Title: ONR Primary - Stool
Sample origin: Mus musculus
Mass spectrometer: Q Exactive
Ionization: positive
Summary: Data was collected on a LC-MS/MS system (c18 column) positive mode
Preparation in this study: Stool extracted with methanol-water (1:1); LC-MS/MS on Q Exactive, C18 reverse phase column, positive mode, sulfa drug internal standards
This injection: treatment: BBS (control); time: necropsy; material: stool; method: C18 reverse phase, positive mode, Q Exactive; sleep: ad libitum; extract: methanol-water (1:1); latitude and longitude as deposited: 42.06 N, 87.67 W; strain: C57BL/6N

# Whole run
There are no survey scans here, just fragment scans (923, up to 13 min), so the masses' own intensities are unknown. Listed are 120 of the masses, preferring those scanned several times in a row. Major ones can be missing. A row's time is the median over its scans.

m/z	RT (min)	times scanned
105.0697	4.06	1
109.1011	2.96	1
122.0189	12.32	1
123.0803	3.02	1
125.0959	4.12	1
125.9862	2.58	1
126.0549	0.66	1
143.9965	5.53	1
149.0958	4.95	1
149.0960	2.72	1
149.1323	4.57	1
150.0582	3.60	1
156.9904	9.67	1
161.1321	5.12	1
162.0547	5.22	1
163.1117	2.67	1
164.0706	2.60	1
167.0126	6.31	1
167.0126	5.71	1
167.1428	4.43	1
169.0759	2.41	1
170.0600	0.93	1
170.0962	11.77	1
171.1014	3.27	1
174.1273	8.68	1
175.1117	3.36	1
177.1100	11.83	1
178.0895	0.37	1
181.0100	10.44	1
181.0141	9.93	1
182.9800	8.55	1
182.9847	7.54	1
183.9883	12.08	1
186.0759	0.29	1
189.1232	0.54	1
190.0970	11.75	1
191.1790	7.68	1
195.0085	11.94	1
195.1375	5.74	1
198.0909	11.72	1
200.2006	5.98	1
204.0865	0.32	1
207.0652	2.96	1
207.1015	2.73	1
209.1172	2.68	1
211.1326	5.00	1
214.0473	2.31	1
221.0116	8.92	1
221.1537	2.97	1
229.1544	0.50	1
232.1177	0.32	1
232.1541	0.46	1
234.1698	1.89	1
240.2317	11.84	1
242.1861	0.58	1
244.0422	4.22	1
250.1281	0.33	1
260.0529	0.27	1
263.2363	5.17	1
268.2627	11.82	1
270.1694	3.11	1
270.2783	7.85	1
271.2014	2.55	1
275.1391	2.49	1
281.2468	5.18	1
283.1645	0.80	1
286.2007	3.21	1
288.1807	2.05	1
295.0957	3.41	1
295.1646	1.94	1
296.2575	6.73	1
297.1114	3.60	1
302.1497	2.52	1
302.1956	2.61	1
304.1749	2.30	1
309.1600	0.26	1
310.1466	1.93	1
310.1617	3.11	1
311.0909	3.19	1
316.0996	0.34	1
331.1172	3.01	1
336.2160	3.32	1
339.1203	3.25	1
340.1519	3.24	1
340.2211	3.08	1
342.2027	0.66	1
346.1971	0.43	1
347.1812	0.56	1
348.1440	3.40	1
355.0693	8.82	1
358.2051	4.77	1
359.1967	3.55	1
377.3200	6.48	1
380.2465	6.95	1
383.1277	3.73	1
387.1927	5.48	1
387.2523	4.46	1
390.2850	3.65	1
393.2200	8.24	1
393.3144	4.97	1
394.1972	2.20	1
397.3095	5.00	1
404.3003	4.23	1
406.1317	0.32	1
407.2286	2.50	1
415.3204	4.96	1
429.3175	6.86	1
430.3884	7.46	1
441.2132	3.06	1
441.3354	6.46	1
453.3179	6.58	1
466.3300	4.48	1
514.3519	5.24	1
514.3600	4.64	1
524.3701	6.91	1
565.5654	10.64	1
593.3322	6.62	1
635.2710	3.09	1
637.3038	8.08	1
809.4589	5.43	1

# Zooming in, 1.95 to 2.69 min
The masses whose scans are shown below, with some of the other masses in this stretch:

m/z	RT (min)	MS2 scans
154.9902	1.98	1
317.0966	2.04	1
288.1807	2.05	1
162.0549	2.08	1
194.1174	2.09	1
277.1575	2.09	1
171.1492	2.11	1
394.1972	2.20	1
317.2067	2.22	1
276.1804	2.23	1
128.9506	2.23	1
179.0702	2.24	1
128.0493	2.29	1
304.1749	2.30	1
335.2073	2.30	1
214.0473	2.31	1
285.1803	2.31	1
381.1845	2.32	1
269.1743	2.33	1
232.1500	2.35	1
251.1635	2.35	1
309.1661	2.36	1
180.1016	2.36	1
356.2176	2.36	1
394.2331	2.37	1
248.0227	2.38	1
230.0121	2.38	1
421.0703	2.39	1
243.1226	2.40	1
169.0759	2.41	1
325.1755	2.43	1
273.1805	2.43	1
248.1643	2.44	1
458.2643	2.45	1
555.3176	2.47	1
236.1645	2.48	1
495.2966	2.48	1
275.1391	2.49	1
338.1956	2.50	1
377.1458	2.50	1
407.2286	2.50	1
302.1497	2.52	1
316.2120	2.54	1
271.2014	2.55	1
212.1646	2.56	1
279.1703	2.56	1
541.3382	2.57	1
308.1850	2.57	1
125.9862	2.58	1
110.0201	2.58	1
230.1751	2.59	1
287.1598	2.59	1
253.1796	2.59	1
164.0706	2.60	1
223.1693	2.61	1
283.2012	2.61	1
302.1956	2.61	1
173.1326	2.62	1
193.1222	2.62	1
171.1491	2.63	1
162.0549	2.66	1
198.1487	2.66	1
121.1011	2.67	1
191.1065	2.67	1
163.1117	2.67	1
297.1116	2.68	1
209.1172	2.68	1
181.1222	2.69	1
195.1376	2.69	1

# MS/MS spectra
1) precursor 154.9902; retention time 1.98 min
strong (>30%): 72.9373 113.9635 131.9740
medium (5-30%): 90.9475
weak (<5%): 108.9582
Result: Likely inorganic or metal-containing ion.

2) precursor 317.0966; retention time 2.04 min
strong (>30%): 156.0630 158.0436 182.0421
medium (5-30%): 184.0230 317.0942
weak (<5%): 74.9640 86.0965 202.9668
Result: Likely formula C11H14N6O4 ([M+Na]+, ion C11H14N6NaO4+).
Annotated peaks: m/z 156.0630 C5H11NNaO3+; m/z 158.0436 C5H5N5Na+; m/z 182.0421 C6H9NNaO4+; m/z 317.0942 precursor

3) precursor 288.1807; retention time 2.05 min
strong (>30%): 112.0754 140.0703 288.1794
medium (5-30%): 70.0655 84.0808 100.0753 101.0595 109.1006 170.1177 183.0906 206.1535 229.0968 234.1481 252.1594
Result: Likely formula C14H25NO5 ([M+H]+, ion C14H26NO5+). A better scan would help confirm this.
Annotated peaks: m/z 70.0655 C4H8N+; m/z 84.0808 C5H10N+; m/z 100.0753 C5H10NO+; m/z 101.0595 C5H9O2+; m/z 109.1006 C8H13+; m/z 112.0754 C6H10NO+; m/z 140.0703 C7H10NO2+; m/z 170.1177 C9H16NO2+; m/z 206.1535 C13H20NO+; m/z 234.1481 C14H20NO2+ (3 H2O lost); m/z 252.1594 C14H22NO3+ (2 H2O lost); m/z 288.1794 precursor

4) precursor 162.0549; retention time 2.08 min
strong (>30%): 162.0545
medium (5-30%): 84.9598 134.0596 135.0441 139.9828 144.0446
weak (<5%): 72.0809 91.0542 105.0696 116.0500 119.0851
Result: Ion formula probably C9H8NO2+.
Candidates for C9H7NO2 [M+H]+, with the chance of each: quinoline-2,6-diol, Oc1ccc2nc(O)ccc2c1 6%; Quinoline-4,8-diol, Oc1ccnc2c(O)cccc12 4%; 2,8-Quinolinediol, O=c1ccc2cccc(O)c2[nH]1 4%; 2,4-Quinolinediol, Oc1cc(O)c2ccccc2n1 4%; none of these 82%
Annotated peaks: m/z 91.0542 C7H7+ (C2HNO2 lost); m/z 116.0500 C8H6N+ (CH2O2 lost); m/z 134.0596 C8H8NO+ (CO lost); m/z 135.0441 C8H7O2+ (HCN lost); m/z 144.0446 C9H6NO+ (H2O lost); m/z 162.0545 precursor

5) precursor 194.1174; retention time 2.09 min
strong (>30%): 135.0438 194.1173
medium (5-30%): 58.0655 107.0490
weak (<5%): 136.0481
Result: Likely formula C11H16NO2 ([M]+, ion C11H16NO2+).
Candidates for C11H16NO2 [M]+, with the chance of each: (4-carboxyphenyl)methyl-trimethylazanium, C[N+](C)(C)Cc1ccc(C(=O)O)cc1 50%; (3-carboxyphenyl)methyl-trimethylazanium, C[N+](C)(C)Cc1cccc(C(=O)O)c1 6%; none of these 44%
Annotated peaks: m/z 58.0655 C3H8N+; m/z 107.0490 C7H7O+ (C4H9NO lost); m/z 135.0438 C8H7O2+ (C3H9N lost); m/z 194.1173 precursor

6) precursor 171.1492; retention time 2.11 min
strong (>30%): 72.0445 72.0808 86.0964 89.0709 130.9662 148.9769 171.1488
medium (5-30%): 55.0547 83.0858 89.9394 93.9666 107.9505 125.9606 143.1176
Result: Tentatively 3-Cyclohexyl-1,1-dimethylurea, CN(C)C(=O)NC1CCCCC1 (C9H18N2O, [M+H]+).
Candidates for C9H18N2O [M+H]+, with the chance of each: 3-Cyclohexyl-1,1-dimethylurea, CN(C)C(=O)NC1CCCCC1 57%; none of these 43%
Annotated peaks: m/z 55.0547 C4H7+; m/z 72.0445 C3H6NO+ (C6H13N lost); m/z 72.0808 C4H10N+ (C5H9NO lost); m/z 83.0858 C6H11+ (C3H8N2O lost); m/z 86.0964 C5H12N+ (C4H7NO lost); m/z 89.0709 C3H9N2O+ (C6H10 lost); m/z 143.1176 C7H15N2O+ (C2H4 lost); m/z 171.1488 precursor

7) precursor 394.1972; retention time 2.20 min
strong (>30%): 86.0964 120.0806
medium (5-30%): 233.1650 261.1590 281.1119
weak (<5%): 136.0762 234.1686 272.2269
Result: Tentatively Ile-Phe-Asp, CCC(C)C(N)C(=O)NC(Cc1ccccc1)C(=O)NC(CC(=O)O)C(=O)O or a related isomer (C19H27N3O6, [M+H]+). Likely class: Carboxylic acids and derivatives.
Annotated peaks: m/z 86.0964 C5H12N+; m/z 120.0806 C8H10N+; m/z 233.1650 C14H21N2O+; m/z 261.1590 C15H21N2O2+; m/z 281.1119 C13H17N2O5+

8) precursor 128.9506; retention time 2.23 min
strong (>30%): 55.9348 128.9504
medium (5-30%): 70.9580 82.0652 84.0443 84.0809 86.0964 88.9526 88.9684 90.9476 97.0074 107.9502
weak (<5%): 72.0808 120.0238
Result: Likely inorganic or metal-containing ion.

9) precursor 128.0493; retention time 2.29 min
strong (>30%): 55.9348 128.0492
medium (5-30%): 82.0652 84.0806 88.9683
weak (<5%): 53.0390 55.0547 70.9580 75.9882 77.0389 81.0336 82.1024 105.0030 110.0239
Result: Composition C9H6N+; not identified further. This ion alone may not settle the call.

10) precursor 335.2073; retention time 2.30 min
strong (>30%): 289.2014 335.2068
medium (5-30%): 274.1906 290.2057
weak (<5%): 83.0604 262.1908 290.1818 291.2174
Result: Neutral losses: CH2O2 to 289.2014. Formula candidates: C17H27N4O3+, score 0.82; C16H31O7+, score 0.16. If right, neutral C17H26N4O3, [M+H]+. Under C17H27N4O3+: assigned ions: 291.2174 C16H27N4O+, 289.2014 C16H25N4O+, 274.1906 C16H24N3O+, 262.1908 C15H24N3O+. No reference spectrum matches.

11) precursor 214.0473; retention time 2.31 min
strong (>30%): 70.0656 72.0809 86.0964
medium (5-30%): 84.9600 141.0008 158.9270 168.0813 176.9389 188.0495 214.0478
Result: Ion formula probably C10H9NNaO3+. This ion alone may not settle the call. Much of the strong signal is not assigned to this ion.

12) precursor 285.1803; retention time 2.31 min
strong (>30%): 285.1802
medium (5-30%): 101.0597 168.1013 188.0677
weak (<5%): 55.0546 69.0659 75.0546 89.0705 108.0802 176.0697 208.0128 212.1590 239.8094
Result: Ion formula probably C14H25N2O4+. This ion alone may not settle the call.
Annotated peaks: m/z 55.0546 C4H7+; m/z 75.0546 C2H7N2O+; m/z 89.0705 C3H9N2O+; m/z 101.0597 C5H9O2+; m/z 108.0802 C7H10N+; m/z 168.1013 C9H14NO2+; m/z 285.1802 precursor

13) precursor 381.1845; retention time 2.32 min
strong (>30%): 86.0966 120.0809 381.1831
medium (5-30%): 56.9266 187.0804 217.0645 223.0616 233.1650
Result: Ion formula probably C18H26N3O6+. The selected precursor is its M+1 isotope peak.

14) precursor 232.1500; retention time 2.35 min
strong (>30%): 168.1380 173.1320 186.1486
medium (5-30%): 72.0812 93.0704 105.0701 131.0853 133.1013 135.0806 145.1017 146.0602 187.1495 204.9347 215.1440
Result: Low-mass fragments fit 72.0812 C4H10N+. Formula: undetermined. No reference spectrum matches.

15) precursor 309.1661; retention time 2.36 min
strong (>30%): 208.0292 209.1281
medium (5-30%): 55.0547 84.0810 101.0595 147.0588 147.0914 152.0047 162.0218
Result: Low-mass fragments fit 101.0595 C5H9O2+, 84.0810 C5H10N+, 55.0547 C4H7+. Formula: undetermined. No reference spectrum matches.

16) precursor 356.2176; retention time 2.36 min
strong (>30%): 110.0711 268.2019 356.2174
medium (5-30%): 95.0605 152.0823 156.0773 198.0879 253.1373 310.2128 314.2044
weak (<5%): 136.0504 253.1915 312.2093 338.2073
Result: Likely N(alpha)-acetyl-N(tele)-(1,4-dihydroxynonan-3-yl)-histidine, CCCCCC(O)C(CCO)n1cnc(CC(NC(C)=O)C(=O)O)c1 (C17H29N3O5, [M+H]+). Likely class: Carboxylic acids and derivatives.
Candidates for C17H29N3O5 [M+H]+, with the chance of each: N(alpha)-acetyl-N(tele)-(1,4-dihydroxynonan-3-yl)-histidine, CCCCCC(O)C(CCO)n1cnc(CC(NC(C)=O)C(=O)O)c1 75%; none of these 25%
Annotated peaks: m/z 95.0605 C5H7N2+; m/z 110.0711 C5H8N3+ histidine immonium; m/z 136.0504 C6H6N3O+; m/z 152.0823 C7H10N3O+; m/z 156.0773 C6H10N3O2+; m/z 198.0879 C8H12N3O3+; m/z 253.1915 C14H25N2O2+; m/z 268.2019 C14H26N3O2+ (C3H4O3 lost); m/z 310.2128 C16H28N3O3+ (CH2O2 lost); m/z 338.2073 C17H28N3O4+ (H2O lost); m/z 356.2174 precursor

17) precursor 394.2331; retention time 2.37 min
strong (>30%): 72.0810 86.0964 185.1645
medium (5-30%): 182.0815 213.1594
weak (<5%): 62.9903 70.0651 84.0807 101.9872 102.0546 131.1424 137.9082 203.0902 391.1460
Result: Tentatively Leu-Val-Tyr, CC(C)CC(N)C(=O)NC(C(=O)NC(Cc1ccc(O)cc1)C(=O)O)C(C)C or a related isomer (C20H31N3O5, [M+H]+). Likely class: Polypeptides.
Candidates for C20H31N3O5 [M+H]+, with the chance of each: Leu-Val-Tyr, CC(C)CC(N)C(=O)NC(C(=O)NC(Cc1ccc(O)cc1)C(=O)O)C(C)C 41%; Ile-Val-Tyr, CCC(C)C(N)C(=O)NC(C(=O)NC(Cc1ccc(O)cc1)C(=O)O)C(C)C 12%; none of these 47%
Annotated peaks: m/z 70.0651 C4H8N+; m/z 72.0810 C4H10N+; m/z 84.0807 C5H10N+; m/z 86.0964 C5H12N+; m/z 182.0815 C9H12NO3+; m/z 185.1645 C10H21N2O+; m/z 213.1594 C11H21N2O2+

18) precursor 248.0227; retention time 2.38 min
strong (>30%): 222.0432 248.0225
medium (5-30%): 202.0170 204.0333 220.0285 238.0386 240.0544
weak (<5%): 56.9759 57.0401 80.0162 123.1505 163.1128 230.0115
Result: Reads as calcium adduct ion (CaC10H10NO4+).

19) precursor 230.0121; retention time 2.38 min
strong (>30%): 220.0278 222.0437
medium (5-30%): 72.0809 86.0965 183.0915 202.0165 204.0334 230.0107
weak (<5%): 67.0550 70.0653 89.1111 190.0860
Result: Neutral losses: CO to 202.0165. Formula: undetermined. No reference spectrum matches.

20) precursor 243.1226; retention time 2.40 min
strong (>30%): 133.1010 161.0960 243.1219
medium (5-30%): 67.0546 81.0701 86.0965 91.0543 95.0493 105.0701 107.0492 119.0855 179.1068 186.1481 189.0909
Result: Neutral losses: 3 H2O to 189.0909, CH2O2 + H2O to 179.1068, C6H10O5 to 81.0701. Low-mass fragments fit 133.1010 C10H13+, 119.0855 C9H11+, 107.0492 C7H7O+, 105.0701 C8H9+, 95.0493 C6H7O+, 91.0543 C7H7+, 86.0965 C5H12N+, 81.0701 C6H9+, 67.0546 C5H7+. Formula: undetermined. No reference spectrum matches.

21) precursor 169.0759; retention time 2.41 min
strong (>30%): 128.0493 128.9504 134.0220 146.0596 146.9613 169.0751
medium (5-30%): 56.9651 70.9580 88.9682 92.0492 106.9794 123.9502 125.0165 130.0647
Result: Reads as calcium adduct ion (CaC5H13N4+).

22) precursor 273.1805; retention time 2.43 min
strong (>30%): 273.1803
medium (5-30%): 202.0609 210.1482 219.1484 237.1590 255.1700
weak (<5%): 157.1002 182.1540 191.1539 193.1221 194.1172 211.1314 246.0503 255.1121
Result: Likely formula C13H24N2O4 ([M+H]+, ion C13H25N2O4+).
Annotated peaks: m/z 157.1002 C12H13+; m/z 182.1540 C11H20NO+ (C2H5NO3 lost); m/z 191.1539 C12H19N2+; m/z 193.1221 C12H17O2+; m/z 194.1172 C11H16NO2+; m/z 210.1482 C12H20NO2+ (CH5NO2 lost); m/z 219.1484 C13H19N2O+ (3 H2O lost); m/z 237.1590 C13H21N2O2+ (2 H2O lost); m/z 255.1700 C13H23N2O3+ (H2O lost); m/z 273.1803 precursor

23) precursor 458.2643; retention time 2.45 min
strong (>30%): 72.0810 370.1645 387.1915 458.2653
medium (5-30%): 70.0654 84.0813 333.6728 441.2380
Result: Likely formula C25H35N3O5 ([M+H]+, ion C25H36N3O5+). A better scan would help confirm this.
Annotated peaks: m/z 70.0654 C4H8N+; m/z 72.0810 C4H10N+; m/z 84.0813 C5H10N+; m/z 370.1645 C21H24NO5+ (C4H12N2 lost); m/z 387.1915 C21H27N2O5+ (C4H9N lost); m/z 441.2380 C25H33N2O5+ (NH3 lost); m/z 458.2653 precursor

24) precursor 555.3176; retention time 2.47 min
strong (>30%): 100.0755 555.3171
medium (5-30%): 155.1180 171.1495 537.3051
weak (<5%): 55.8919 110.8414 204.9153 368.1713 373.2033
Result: Ion formula probably C30H43N4O6+. A better scan would help confirm this.
Annotated peaks: m/z 100.0755 C5H10NO+; m/z 155.1180 C8H15N2O+; m/z 171.1495 C9H19N2O+; m/z 537.3051 C30H41N4O5+ (H2O lost); m/z 555.3171 precursor

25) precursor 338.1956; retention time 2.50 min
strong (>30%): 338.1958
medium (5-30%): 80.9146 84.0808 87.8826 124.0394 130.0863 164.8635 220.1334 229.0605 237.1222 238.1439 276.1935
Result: Ion formula probably C18H28NO5+.
Candidates for C18H27NO5 [M+H]+, with the chance of each: 3,6-tigloyloxy-7-hydroxytropane, CC=C(C)C(=O)OC1CC2C(O)C(OC(=O)C(C)=CC)C(C1)N2C 43%; COc1cc(CCCOC(=O)C2CCCCN2)cc(OC)c1OC 3%; none of these 54%
Annotated peaks: m/z 84.0808 C5H10N+; m/z 124.0394 C6H6NO2+; m/z 130.0863 C6H12NO2+; m/z 220.1334 C13H18NO2+; m/z 238.1439 C13H20NO3+; m/z 338.1958 precursor

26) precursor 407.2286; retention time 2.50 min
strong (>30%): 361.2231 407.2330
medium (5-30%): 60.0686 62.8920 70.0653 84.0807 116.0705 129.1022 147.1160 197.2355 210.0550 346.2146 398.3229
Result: Neutral losses: CH2O2 to 361.2231. Low-mass fragments fit 147.1160 C11H15+, 129.1022 C6H13N2O+, 116.0705 C5H10NO2+, 84.0807 C5H10N+, 70.0653 C4H8N+. Formula candidates: C20H31N4O5+, score 0.33. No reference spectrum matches.

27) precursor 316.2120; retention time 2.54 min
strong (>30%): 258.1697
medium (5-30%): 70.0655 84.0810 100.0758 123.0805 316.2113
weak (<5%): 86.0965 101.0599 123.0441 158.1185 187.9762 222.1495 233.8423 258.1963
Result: Ion formula probably C16H30NO5+.
Annotated peaks: m/z 70.0655 C4H8N+; m/z 84.0810 C5H10N+; m/z 100.0758 C5H10NO+; m/z 123.0805 C8H11O+; m/z 222.1495 C13H20NO2+; m/z 258.1697 C13H24NO4+ (C3H6O lost); m/z 316.2113 precursor

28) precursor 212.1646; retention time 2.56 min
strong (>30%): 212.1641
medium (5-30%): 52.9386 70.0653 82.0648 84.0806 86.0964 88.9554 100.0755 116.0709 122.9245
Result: Ion formula probably C12H22NO2+.
Annotated peaks: m/z 70.0653 C4H8N+; m/z 82.0648 C5H8N+; m/z 84.0806 C5H10N+; m/z 86.0964 C5H12N+; m/z 100.0755 C5H10NO+; m/z 116.0709 C5H10NO2+ (C7H12 lost); m/z 212.1641 precursor

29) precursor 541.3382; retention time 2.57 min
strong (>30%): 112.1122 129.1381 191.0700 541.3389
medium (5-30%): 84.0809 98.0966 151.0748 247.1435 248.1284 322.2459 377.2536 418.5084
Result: Likely formula C30H44N4O5 ([M+H]+, ion C30H45N4O5+).
Annotated peaks: m/z 84.0809 C5H10N+; m/z 98.0966 C6H12N+; m/z 112.1122 C7H14N+; m/z 129.1381 C7H17N2+; m/z 151.0748 C9H11O2+; m/z 191.0700 C11H11O3+; m/z 247.1435 C14H19N2O2+; m/z 248.1284 C14H18NO3+; m/z 377.2536 C20H33N4O3+; m/z 541.3389 precursor

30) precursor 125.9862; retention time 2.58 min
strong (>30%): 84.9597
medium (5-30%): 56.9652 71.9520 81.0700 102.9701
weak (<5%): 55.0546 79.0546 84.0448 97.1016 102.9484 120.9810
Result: Reads as calcium adduct ion (CaC3H4NO2+).

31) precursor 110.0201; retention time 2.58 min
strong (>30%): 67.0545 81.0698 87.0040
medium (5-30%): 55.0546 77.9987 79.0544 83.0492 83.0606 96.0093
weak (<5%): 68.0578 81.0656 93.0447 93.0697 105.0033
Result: Likely inorganic or metal-containing ion. A better scan would help confirm this.

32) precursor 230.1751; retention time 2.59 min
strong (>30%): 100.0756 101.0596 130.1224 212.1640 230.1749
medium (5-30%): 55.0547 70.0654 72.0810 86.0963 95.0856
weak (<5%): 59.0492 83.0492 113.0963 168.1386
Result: Composition C12H24NO3+; not identified further.
Annotated peaks: m/z 55.0547 C4H7+; m/z 70.0654 C4H8N+; m/z 72.0810 C4H10N+; m/z 83.0492 C5H7O+; m/z 86.0963 C5H12N+; m/z 95.0856 C7H11+; m/z 100.0756 C5H10NO+; m/z 101.0596 C5H9O2+; m/z 130.1224 C7H16NO+; m/z 168.1386 C10H18NO+ (C2H6O2 lost); m/z 212.1640 C12H22NO2+ (H2O lost); m/z 230.1749 precursor

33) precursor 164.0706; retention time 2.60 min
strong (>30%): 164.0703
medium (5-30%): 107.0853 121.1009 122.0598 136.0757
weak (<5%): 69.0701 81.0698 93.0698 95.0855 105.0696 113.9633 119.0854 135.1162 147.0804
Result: Composition C9H10NO2+; not identified further.

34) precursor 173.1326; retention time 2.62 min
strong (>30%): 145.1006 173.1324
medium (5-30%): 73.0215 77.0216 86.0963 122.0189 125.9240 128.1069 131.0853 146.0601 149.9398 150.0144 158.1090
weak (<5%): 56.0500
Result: Neutral losses: C2H4 to 145.1006, C3H6 to 131.0853. Low-mass fragments fit 145.1006 C11H13+, 131.0853 C10H11+. Formula: undetermined. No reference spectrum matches.

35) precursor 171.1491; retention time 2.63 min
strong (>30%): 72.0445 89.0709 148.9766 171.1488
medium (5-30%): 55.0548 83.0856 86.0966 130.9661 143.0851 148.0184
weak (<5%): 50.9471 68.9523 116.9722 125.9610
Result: Tentatively 3-Cyclohexyl-1,1-dimethylurea, CN(C)C(=O)NC1CCCCC1 (C9H18N2O, [M+H]+).
Candidates for C9H18N2O [M+H]+, with the chance of each: 3-Cyclohexyl-1,1-dimethylurea, CN(C)C(=O)NC1CCCCC1 57%; none of these 43%
Annotated peaks: m/z 55.0548 C4H7+; m/z 72.0445 C3H6NO+ (C6H13N lost); m/z 83.0856 C6H11+ (C3H8N2O lost); m/z 86.0966 C5H12N+ (C4H7NO lost); m/z 89.0709 C3H9N2O+ (C6H10 lost); m/z 171.1488 precursor

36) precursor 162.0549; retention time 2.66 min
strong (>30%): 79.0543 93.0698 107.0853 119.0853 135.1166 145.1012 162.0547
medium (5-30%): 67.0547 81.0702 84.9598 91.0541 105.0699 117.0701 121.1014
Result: Ion formula probably C9H8NO2+. Much of the strong signal is not assigned to this ion.

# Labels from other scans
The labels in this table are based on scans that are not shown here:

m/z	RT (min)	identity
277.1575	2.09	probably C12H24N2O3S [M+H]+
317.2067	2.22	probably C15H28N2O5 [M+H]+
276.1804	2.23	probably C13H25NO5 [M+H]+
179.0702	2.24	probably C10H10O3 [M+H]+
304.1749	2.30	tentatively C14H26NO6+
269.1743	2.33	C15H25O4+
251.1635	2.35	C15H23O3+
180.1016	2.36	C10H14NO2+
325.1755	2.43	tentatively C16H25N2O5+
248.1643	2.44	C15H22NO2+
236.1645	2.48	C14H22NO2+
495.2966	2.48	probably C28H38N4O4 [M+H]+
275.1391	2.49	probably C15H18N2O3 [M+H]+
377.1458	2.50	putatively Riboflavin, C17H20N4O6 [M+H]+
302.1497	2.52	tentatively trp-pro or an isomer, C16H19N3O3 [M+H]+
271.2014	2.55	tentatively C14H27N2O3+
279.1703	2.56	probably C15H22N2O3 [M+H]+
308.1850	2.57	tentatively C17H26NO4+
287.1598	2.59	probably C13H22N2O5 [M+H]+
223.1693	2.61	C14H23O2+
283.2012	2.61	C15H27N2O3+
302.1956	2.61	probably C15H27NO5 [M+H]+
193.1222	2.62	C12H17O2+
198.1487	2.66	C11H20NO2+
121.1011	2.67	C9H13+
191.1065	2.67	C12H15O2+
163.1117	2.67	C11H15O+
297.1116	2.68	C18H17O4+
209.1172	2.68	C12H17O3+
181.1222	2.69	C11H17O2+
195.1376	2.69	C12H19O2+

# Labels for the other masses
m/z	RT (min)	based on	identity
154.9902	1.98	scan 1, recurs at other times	probably an inorganic or metal-containing ion (perhaps background, or a peak's tail)
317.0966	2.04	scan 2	probably C11H14N6O4 [M+Na]+
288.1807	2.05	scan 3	probably C14H25NO5 [M+H]+
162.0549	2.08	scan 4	tentatively C9H8NO2+
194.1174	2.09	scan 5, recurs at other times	probably C11H16NO2 [M]+ (perhaps background, or a peak's tail)
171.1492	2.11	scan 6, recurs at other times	tentatively 3-Cyclohexyl-1,1-dimethylurea, C9H18N2O [M+H]+ (perhaps background, or a peak's tail)
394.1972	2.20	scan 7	tentatively Ile-Phe-Asp or an isomer, C19H27N3O6 [M+H]+
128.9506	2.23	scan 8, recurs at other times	probably an inorganic or metal-containing ion (perhaps background, or a peak's tail)
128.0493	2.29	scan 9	probably C9H6N+
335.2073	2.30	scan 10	unknown
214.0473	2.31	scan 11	tentatively C10H9NNaO3+ (the spectrum may be mixed)
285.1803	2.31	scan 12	tentatively C14H25N2O4+
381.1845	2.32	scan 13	perhaps an isotope peak of C18H26N3O6+
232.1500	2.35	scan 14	unknown
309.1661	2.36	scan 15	unknown
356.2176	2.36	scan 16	likely N(alpha)-acetyl-N(tele)-(1,4-dihydroxynonan-3-yl)-histidine, C17H29N3O5 [M+H]+
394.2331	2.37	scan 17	tentatively Leu-Val-Tyr or an isomer, C20H31N3O5 [M+H]+
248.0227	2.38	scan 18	probably a calcium adduct ion
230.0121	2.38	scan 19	unknown
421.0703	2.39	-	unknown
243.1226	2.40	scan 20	unknown
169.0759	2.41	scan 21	probably a calcium adduct ion
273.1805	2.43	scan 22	probably C13H24N2O4 [M+H]+
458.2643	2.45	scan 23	probably C25H35N3O5 [M+H]+
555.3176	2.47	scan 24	tentatively C30H43N4O6+
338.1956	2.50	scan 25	tentatively C18H28NO5+
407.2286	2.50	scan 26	unknown
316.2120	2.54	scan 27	tentatively C16H30NO5+
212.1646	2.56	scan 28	tentatively C12H22NO2+
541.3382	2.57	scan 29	probably C30H44N4O5 [M+H]+
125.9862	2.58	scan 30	probably a calcium adduct ion
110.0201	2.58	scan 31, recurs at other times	probably an inorganic or metal-containing ion (perhaps background, or a peak's tail)
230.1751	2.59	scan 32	C12H24NO3+
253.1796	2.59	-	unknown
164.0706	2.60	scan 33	probably C9H10NO2+
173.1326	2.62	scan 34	unknown
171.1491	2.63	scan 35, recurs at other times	tentatively 3-Cyclohexyl-1,1-dimethylurea, C9H18N2O [M+H]+ (perhaps background, or a peak's tail)
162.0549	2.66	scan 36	tentatively C9H8NO2+ (the spectrum may be mixed)